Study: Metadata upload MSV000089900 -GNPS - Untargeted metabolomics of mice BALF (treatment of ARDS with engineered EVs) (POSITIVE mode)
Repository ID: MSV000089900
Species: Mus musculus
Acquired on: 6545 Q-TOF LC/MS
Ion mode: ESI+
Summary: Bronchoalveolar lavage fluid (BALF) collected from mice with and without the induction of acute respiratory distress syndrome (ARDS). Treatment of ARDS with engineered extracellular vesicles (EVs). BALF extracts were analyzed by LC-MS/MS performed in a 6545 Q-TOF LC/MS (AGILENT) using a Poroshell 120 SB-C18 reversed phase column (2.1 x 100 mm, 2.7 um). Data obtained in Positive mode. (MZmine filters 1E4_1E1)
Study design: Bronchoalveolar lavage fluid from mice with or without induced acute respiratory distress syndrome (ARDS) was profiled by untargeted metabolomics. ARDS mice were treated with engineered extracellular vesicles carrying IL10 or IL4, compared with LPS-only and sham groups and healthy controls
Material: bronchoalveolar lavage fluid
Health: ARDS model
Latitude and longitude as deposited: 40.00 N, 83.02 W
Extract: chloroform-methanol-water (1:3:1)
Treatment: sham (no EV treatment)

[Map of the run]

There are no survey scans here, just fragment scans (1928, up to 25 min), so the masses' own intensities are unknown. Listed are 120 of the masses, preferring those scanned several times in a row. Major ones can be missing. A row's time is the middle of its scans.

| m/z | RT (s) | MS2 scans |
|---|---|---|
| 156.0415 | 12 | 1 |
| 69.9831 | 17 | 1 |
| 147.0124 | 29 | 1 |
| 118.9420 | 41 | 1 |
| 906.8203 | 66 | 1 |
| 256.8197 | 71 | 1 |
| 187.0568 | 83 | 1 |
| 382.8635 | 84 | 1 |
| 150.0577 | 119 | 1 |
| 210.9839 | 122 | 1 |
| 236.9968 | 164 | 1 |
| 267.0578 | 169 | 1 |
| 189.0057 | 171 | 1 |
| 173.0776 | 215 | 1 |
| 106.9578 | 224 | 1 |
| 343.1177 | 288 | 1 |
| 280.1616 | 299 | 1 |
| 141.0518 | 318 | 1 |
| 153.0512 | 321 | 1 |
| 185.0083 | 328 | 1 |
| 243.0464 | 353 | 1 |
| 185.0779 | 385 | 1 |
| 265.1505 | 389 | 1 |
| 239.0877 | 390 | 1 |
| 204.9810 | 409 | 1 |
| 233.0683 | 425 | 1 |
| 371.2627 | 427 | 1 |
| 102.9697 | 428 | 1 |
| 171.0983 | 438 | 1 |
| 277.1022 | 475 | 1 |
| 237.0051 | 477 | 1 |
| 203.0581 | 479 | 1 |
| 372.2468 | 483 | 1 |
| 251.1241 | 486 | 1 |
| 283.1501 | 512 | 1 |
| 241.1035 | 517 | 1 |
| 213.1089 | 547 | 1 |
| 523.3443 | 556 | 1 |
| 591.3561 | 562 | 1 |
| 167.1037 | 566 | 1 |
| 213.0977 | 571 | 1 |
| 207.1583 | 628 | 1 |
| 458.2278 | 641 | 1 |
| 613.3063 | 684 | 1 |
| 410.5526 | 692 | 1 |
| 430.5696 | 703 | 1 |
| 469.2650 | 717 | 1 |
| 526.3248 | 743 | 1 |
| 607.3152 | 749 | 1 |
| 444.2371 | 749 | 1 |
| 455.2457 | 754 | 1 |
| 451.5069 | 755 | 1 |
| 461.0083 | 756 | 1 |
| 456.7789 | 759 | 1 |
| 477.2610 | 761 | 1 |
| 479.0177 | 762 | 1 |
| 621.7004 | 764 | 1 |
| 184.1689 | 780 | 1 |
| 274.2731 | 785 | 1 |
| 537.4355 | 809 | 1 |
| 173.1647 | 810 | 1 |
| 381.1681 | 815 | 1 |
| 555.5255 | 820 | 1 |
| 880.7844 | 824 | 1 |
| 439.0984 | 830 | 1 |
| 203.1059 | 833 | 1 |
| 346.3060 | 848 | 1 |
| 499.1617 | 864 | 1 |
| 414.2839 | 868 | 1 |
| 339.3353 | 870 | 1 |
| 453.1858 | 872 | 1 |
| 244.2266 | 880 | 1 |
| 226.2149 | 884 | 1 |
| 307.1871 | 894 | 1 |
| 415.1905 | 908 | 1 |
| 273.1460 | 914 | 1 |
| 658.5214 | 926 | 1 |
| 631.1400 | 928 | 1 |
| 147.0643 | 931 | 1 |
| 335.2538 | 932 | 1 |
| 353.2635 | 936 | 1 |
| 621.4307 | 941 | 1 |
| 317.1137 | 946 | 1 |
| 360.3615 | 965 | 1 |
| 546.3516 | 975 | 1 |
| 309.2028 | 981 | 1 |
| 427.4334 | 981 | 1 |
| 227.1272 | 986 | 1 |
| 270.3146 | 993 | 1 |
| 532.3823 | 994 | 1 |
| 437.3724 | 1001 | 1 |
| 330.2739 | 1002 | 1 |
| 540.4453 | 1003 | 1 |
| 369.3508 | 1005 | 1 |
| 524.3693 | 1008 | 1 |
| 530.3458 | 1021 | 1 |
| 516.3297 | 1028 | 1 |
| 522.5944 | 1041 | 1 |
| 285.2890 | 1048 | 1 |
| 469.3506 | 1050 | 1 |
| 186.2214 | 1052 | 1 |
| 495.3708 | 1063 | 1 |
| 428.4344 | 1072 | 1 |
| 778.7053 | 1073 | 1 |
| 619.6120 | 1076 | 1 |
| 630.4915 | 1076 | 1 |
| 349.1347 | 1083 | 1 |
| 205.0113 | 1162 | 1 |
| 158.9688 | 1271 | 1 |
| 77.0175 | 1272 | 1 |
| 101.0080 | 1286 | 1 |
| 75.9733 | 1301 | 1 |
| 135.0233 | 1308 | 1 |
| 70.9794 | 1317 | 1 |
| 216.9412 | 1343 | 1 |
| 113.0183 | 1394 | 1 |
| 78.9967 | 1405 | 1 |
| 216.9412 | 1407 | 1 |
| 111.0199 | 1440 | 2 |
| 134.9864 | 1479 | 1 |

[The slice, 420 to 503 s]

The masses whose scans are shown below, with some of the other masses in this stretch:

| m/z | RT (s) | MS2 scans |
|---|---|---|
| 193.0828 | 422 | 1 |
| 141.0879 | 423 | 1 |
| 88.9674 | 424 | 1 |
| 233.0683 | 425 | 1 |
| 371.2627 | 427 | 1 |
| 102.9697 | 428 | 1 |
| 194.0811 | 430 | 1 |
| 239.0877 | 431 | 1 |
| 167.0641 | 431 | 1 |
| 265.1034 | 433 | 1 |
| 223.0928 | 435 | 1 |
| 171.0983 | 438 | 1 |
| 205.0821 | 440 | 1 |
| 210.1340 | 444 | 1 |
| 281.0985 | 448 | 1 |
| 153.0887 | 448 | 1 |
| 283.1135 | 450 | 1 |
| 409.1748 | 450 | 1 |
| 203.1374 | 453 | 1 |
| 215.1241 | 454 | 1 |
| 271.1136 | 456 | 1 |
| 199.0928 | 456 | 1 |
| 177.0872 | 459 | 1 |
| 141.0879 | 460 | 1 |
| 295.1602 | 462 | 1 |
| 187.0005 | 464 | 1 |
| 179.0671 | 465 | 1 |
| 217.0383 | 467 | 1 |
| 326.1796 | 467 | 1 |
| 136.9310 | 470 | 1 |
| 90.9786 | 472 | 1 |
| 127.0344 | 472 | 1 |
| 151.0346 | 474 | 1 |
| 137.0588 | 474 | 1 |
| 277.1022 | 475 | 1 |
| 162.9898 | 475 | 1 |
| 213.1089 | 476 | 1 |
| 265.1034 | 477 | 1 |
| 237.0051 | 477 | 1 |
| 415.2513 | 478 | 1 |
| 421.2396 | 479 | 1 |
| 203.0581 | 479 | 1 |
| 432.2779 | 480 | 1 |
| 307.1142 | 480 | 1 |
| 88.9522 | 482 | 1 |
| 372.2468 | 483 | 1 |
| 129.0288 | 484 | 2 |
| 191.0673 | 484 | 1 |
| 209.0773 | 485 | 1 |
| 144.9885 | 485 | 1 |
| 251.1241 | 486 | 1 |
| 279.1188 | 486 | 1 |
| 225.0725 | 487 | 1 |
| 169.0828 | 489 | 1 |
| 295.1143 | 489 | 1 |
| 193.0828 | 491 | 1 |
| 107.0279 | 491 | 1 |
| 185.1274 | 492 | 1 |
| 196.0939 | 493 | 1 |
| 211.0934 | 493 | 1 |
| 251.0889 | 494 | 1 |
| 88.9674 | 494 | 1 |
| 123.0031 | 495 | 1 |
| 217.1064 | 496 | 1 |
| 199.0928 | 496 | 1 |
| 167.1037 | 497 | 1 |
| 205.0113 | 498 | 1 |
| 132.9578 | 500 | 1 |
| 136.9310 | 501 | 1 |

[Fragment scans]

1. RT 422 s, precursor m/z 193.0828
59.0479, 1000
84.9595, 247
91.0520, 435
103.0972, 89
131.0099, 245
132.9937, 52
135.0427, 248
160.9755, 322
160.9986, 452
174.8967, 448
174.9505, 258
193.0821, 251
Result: Best ion formula, uncertain: C9H14NaO3+.

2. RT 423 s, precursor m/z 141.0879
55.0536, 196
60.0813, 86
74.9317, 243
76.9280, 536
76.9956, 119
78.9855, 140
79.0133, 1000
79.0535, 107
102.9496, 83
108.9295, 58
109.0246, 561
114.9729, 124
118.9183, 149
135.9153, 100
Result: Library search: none. No confident formula.

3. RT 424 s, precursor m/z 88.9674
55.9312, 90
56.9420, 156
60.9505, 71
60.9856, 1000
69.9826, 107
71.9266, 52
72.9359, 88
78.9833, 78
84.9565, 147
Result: Likely inorganic or metal-containing ion. Estimated probability 0.80.

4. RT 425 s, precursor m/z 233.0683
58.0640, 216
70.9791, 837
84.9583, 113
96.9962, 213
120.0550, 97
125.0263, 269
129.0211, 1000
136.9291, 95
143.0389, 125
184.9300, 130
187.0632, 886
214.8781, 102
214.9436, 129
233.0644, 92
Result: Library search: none. No confident formula. Mass differences fit CH2O2 to 187.0632.

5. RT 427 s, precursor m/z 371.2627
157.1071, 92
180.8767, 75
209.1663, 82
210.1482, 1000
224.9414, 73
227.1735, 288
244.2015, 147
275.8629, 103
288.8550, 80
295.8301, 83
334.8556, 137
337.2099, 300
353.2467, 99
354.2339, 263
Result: Best ion formula, uncertain: C18H35N4O4+. This scan alone may not settle the call. Estimated probability 0.69.
Peak assignments:
- m/z 244.2015 C12H26N3O2+ (loss of C6H9NO2)
- m/z 227.1735 C12H23N2O2+ (loss of C6H12N2O2)
- m/z 210.1482 C12H20NO2+ (loss of C6H15N3O2)
- m/z 157.1071 C6H13N4O+

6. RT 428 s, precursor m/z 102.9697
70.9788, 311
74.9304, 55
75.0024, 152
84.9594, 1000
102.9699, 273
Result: Likely inorganic or metal-containing ion. Estimated probability 0.80.

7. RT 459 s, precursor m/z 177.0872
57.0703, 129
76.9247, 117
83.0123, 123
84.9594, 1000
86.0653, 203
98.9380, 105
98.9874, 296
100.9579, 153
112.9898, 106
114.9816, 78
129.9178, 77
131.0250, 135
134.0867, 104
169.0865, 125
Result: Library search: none. No confident formula.

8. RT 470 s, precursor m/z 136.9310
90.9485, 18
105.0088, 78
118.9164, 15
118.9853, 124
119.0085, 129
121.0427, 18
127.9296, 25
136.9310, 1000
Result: Likely inorganic or metal-containing ion. This scan alone may not settle the call. Estimated probability 0.68.

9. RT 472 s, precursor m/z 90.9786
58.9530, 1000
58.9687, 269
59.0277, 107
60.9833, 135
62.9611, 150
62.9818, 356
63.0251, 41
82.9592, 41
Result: Likely salt cluster ion. Estimated probability 0.80.

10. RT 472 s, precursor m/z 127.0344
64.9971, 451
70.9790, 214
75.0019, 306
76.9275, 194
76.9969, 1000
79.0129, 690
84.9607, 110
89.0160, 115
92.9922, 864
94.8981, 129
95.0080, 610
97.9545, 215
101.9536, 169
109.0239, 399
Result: Probably not a sample metabolite as such: magnesium adduct ion, MgC3H7N2O2+. Estimated probability 0.71.

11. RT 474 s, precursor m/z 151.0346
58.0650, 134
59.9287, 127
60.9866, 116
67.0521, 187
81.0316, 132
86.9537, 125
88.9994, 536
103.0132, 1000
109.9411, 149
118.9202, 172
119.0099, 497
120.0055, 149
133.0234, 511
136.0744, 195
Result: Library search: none. No confident formula. Mass differences fit H2O to 133.0234.

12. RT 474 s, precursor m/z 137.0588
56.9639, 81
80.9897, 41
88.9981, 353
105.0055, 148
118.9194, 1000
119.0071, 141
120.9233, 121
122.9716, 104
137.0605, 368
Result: Best ion formula, uncertain: C8H9O2+. Some main peaks are unassigned, so the spectrum may be mixed.

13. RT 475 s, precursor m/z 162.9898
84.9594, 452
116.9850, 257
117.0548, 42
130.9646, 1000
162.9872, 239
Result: Likely inorganic or metal-containing ion. Estimated probability 0.80.

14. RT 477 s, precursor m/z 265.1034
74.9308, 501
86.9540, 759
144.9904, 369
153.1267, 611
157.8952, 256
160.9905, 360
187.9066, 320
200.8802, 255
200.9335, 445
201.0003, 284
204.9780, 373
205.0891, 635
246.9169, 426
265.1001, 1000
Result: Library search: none. No confident formula.

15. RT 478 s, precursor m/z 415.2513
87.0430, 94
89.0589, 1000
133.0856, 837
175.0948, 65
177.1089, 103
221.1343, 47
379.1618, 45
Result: Best ion formula, uncertain: C18H39O10+. This ion alone may not settle the call. Estimated probability 0.53.
Peak assignments:
- m/z 175.0948 C8H15O4+
- m/z 133.0856 C6H13O3+
- m/z 89.0589 C4H9O2+
- m/z 87.0430 C4H7O2+

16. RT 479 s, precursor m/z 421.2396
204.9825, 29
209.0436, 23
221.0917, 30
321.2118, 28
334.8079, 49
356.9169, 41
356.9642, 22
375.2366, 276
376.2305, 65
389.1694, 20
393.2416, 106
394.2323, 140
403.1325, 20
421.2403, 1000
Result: Best ion formula, uncertain: C19H34N4NaO5+.

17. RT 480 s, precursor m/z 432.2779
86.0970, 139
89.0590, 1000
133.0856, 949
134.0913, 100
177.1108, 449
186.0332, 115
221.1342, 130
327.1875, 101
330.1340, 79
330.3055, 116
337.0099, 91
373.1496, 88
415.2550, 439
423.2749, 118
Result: Best ion formula, uncertain: C18H42NO10+. This ion alone may not settle the call. Estimated probability 0.66.
Peak assignments:
- m/z 177.1108 C8H17O4+
- m/z 133.0856 C6H13O3+
- m/z 89.0590 C4H9O2+

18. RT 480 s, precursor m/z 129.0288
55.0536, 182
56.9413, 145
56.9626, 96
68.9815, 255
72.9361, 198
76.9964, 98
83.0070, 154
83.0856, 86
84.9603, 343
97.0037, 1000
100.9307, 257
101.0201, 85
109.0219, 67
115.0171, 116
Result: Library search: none. No confident formula. Mass differences fit CH4O to 97.0037.

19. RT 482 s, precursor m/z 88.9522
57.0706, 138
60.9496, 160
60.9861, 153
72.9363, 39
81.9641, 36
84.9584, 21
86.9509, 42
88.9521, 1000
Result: Likely inorganic or metal-containing ion. This scan alone may not settle the call. Estimated probability 0.74.

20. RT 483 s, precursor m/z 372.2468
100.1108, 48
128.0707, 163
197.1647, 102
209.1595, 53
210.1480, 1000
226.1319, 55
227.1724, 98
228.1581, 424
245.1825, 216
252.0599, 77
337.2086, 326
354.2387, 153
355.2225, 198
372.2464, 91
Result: Ion C18H34N3O5+, likely [M+H]+ of C18H33N3O5; structure open. Estimated probability 0.78.
Peak assignments:
- m/z 372.2464 precursor
- m/z 355.2225 C18H31N2O5+ (loss of NH3)
- m/z 354.2387 C18H32N3O4+ (loss of H2O)
- m/z 337.2086 C18H29N2O4+ (loss of H2O + NH3)
- m/z 228.1581 C12H22NO3+ (loss of C6H12N2O2)
- m/z 210.1480 C12H20NO2+ (loss of C6H14N2O3)
- m/z 197.1647 C11H21N2O+ (loss of C7H13NO4)
- m/z 128.0707 C6H10NO2+
- m/z 100.1108 C6H14N+

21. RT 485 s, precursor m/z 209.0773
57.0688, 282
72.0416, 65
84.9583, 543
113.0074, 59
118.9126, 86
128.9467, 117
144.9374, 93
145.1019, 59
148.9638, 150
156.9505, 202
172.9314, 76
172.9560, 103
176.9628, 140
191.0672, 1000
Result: Best ion formula, uncertain: C9H14NaO4+. This spectrum alone may not be enough to confirm it. Estimated probability 0.63.
Peak assignments:
- m/z 191.0672 C9H12NaO3+ (loss of H2O)
- m/z 57.0688 C4H9+ (loss of C5H5NaO4)

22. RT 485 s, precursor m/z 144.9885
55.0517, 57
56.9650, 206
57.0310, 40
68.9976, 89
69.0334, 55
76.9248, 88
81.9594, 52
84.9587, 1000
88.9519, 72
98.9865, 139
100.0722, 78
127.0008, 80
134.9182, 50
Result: Likely inorganic or metal-containing ion. Estimated probability 0.80.

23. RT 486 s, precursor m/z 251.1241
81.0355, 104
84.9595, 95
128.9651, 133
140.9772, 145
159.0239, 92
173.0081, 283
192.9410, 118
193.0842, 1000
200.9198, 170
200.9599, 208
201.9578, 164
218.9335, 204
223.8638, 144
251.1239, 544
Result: Best ion formula, uncertain: C12H20NaO4+. Some main peaks are unassigned, so the spectrum may be mixed.

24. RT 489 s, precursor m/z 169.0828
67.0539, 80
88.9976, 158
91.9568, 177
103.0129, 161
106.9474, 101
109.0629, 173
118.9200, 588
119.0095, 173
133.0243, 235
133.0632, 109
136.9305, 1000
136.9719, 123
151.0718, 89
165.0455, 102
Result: Best ion formula, uncertain: C7H14NaO3+. Some main peaks are unassigned, so the spectrum may be mixed.

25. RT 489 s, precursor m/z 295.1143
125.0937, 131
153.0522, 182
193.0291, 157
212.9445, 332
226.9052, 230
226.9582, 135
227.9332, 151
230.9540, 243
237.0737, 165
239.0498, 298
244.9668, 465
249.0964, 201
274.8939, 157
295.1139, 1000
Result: Best ion formula, uncertain: C13H20NaO6+. This spectrum alone may not be enough to confirm it. Some main peaks are unassigned, so the spectrum may be mixed.

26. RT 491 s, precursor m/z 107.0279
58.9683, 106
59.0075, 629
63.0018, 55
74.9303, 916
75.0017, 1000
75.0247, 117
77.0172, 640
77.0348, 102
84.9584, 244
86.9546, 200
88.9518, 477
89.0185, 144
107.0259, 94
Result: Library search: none. No confident formula. Mass differences fit CH2O to 77.0172, CH4O to 75.0017.

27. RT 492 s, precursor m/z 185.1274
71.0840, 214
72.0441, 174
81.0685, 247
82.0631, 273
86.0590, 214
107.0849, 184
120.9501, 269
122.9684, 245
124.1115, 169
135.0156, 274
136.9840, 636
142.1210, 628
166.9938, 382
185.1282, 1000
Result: Best ion formula, uncertain: C9H17N2O2+. Some main peaks are unassigned, so the spectrum may be mixed.

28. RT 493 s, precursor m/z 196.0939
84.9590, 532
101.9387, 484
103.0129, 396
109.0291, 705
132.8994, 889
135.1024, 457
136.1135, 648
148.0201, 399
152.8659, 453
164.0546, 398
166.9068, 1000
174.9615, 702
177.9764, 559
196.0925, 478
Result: Ion formula C8H15NNaO3+; adduct and structure open. This ion alone may not settle the call. Some main peaks are unassigned, so the spectrum may be mixed.

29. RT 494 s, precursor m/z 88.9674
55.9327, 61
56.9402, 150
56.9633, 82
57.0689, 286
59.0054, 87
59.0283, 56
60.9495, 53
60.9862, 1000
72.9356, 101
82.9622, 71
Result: Likely inorganic or metal-containing ion. Estimated probability 0.80.

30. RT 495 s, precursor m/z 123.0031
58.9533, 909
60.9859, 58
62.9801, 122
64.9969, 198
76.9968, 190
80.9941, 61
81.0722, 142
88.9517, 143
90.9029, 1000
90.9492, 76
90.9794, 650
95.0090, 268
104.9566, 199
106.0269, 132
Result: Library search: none. No confident formula. Mass differences fit CO to 95.0090, CH2O2 to 76.9968.

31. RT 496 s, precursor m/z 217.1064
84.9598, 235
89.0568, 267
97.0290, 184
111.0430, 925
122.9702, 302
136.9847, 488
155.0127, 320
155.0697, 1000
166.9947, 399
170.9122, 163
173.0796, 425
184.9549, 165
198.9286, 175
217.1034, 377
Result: Best ion formula, uncertain: C10H17O5+. This spectrum alone may not be enough to confirm it. Some main peaks are unassigned, so the spectrum may be mixed.

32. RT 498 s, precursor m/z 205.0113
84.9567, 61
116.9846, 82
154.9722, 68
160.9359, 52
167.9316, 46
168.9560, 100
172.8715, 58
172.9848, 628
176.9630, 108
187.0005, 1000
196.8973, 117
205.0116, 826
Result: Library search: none. No confident formula. Mass differences fit H2O to 187.0005, CH4O to 172.9848.

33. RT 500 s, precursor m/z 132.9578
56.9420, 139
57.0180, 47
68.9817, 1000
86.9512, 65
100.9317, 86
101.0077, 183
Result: Likely inorganic or metal-containing ion. Estimated probability 0.80.

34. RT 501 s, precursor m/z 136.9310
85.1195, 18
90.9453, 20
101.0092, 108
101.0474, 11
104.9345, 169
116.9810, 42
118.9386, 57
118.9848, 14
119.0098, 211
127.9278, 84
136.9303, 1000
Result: Likely inorganic or metal-containing ion. This scan alone may not settle the call. Estimated probability 0.65.

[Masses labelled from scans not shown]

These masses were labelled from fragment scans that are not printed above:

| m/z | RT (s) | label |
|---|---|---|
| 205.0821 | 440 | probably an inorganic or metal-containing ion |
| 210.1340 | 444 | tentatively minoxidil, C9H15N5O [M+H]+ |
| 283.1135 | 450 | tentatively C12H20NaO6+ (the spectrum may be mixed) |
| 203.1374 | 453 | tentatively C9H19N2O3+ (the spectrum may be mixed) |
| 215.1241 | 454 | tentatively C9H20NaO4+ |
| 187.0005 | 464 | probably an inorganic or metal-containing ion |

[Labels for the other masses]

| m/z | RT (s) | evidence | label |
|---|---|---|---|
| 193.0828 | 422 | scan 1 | tentatively C9H14NaO3+ |
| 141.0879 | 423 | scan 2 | no label |
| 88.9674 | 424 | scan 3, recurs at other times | probably an inorganic or metal-containing ion (perhaps background, or a peak's tail) |
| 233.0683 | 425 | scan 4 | no label |
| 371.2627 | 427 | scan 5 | tentatively C18H35N4O4+ |
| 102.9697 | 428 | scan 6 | probably an inorganic or metal-containing ion |
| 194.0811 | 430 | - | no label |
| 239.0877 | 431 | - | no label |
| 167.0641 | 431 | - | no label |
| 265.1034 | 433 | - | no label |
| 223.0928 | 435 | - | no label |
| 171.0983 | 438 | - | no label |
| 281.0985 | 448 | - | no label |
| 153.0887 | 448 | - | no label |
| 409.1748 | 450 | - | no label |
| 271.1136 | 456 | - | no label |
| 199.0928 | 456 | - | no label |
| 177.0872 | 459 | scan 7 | no label |
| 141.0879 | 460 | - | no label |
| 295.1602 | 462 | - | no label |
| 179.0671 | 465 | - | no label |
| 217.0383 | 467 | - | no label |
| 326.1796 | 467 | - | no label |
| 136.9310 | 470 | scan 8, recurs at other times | probably an inorganic or metal-containing ion (perhaps background, or a peak's tail) |
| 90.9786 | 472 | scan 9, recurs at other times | probably a salt cluster ion (perhaps background, or a peak's tail) |
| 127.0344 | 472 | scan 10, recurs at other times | probably a magnesium adduct ion (perhaps background, or a peak's tail) |
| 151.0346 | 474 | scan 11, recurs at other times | no label (perhaps background, or a peak's tail) |
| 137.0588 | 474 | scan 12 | tentatively C8H9O2+ (the spectrum may be mixed) |
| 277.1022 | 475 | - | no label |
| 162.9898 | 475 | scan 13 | probably an inorganic or metal-containing ion |
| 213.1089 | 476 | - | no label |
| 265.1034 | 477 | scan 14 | no label |
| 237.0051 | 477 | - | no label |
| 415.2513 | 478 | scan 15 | tentatively C18H39O10+ |
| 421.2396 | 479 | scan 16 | tentatively C19H34N4NaO5+ |
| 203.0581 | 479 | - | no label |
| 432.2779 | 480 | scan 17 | tentatively C18H42NO10+ |
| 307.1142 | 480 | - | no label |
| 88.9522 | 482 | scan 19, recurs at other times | probably an inorganic or metal-containing ion (perhaps background, or a peak's tail) |
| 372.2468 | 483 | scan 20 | probably C18H33N3O5 [M+H]+ |
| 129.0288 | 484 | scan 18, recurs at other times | no label (perhaps background, or a peak's tail) |
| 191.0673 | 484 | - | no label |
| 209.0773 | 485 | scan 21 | tentatively C9H14NaO4+ |
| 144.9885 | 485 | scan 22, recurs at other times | probably an inorganic or metal-containing ion (perhaps background, or a peak's tail) |
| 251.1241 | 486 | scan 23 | tentatively C12H20NaO4+ (the spectrum may be mixed) |
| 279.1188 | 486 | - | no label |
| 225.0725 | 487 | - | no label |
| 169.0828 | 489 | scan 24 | tentatively C7H14NaO3+ (the spectrum may be mixed) |
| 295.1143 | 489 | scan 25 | tentatively C13H20NaO6+ (the spectrum may be mixed) |
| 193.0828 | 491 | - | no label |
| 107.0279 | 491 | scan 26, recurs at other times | no label (perhaps background, or a peak's tail) |
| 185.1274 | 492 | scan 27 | tentatively C9H17N2O2+ (the spectrum may be mixed) |
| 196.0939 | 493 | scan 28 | probably C8H15NNaO3+ (the spectrum may be mixed) |
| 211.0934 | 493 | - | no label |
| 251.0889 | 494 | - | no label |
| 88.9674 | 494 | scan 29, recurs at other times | probably an inorganic or metal-containing ion (perhaps background, or a peak's tail) |
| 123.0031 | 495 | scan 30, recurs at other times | no label (perhaps background, or a peak's tail) |
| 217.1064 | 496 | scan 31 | tentatively C10H17O5+ (the spectrum may be mixed) |
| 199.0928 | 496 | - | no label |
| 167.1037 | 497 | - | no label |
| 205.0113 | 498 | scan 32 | no label |
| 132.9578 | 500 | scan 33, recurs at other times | probably an inorganic or metal-containing ion (perhaps background, or a peak's tail) |
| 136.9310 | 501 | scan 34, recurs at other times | probably an inorganic or metal-containing ion (perhaps background, or a peak's tail) |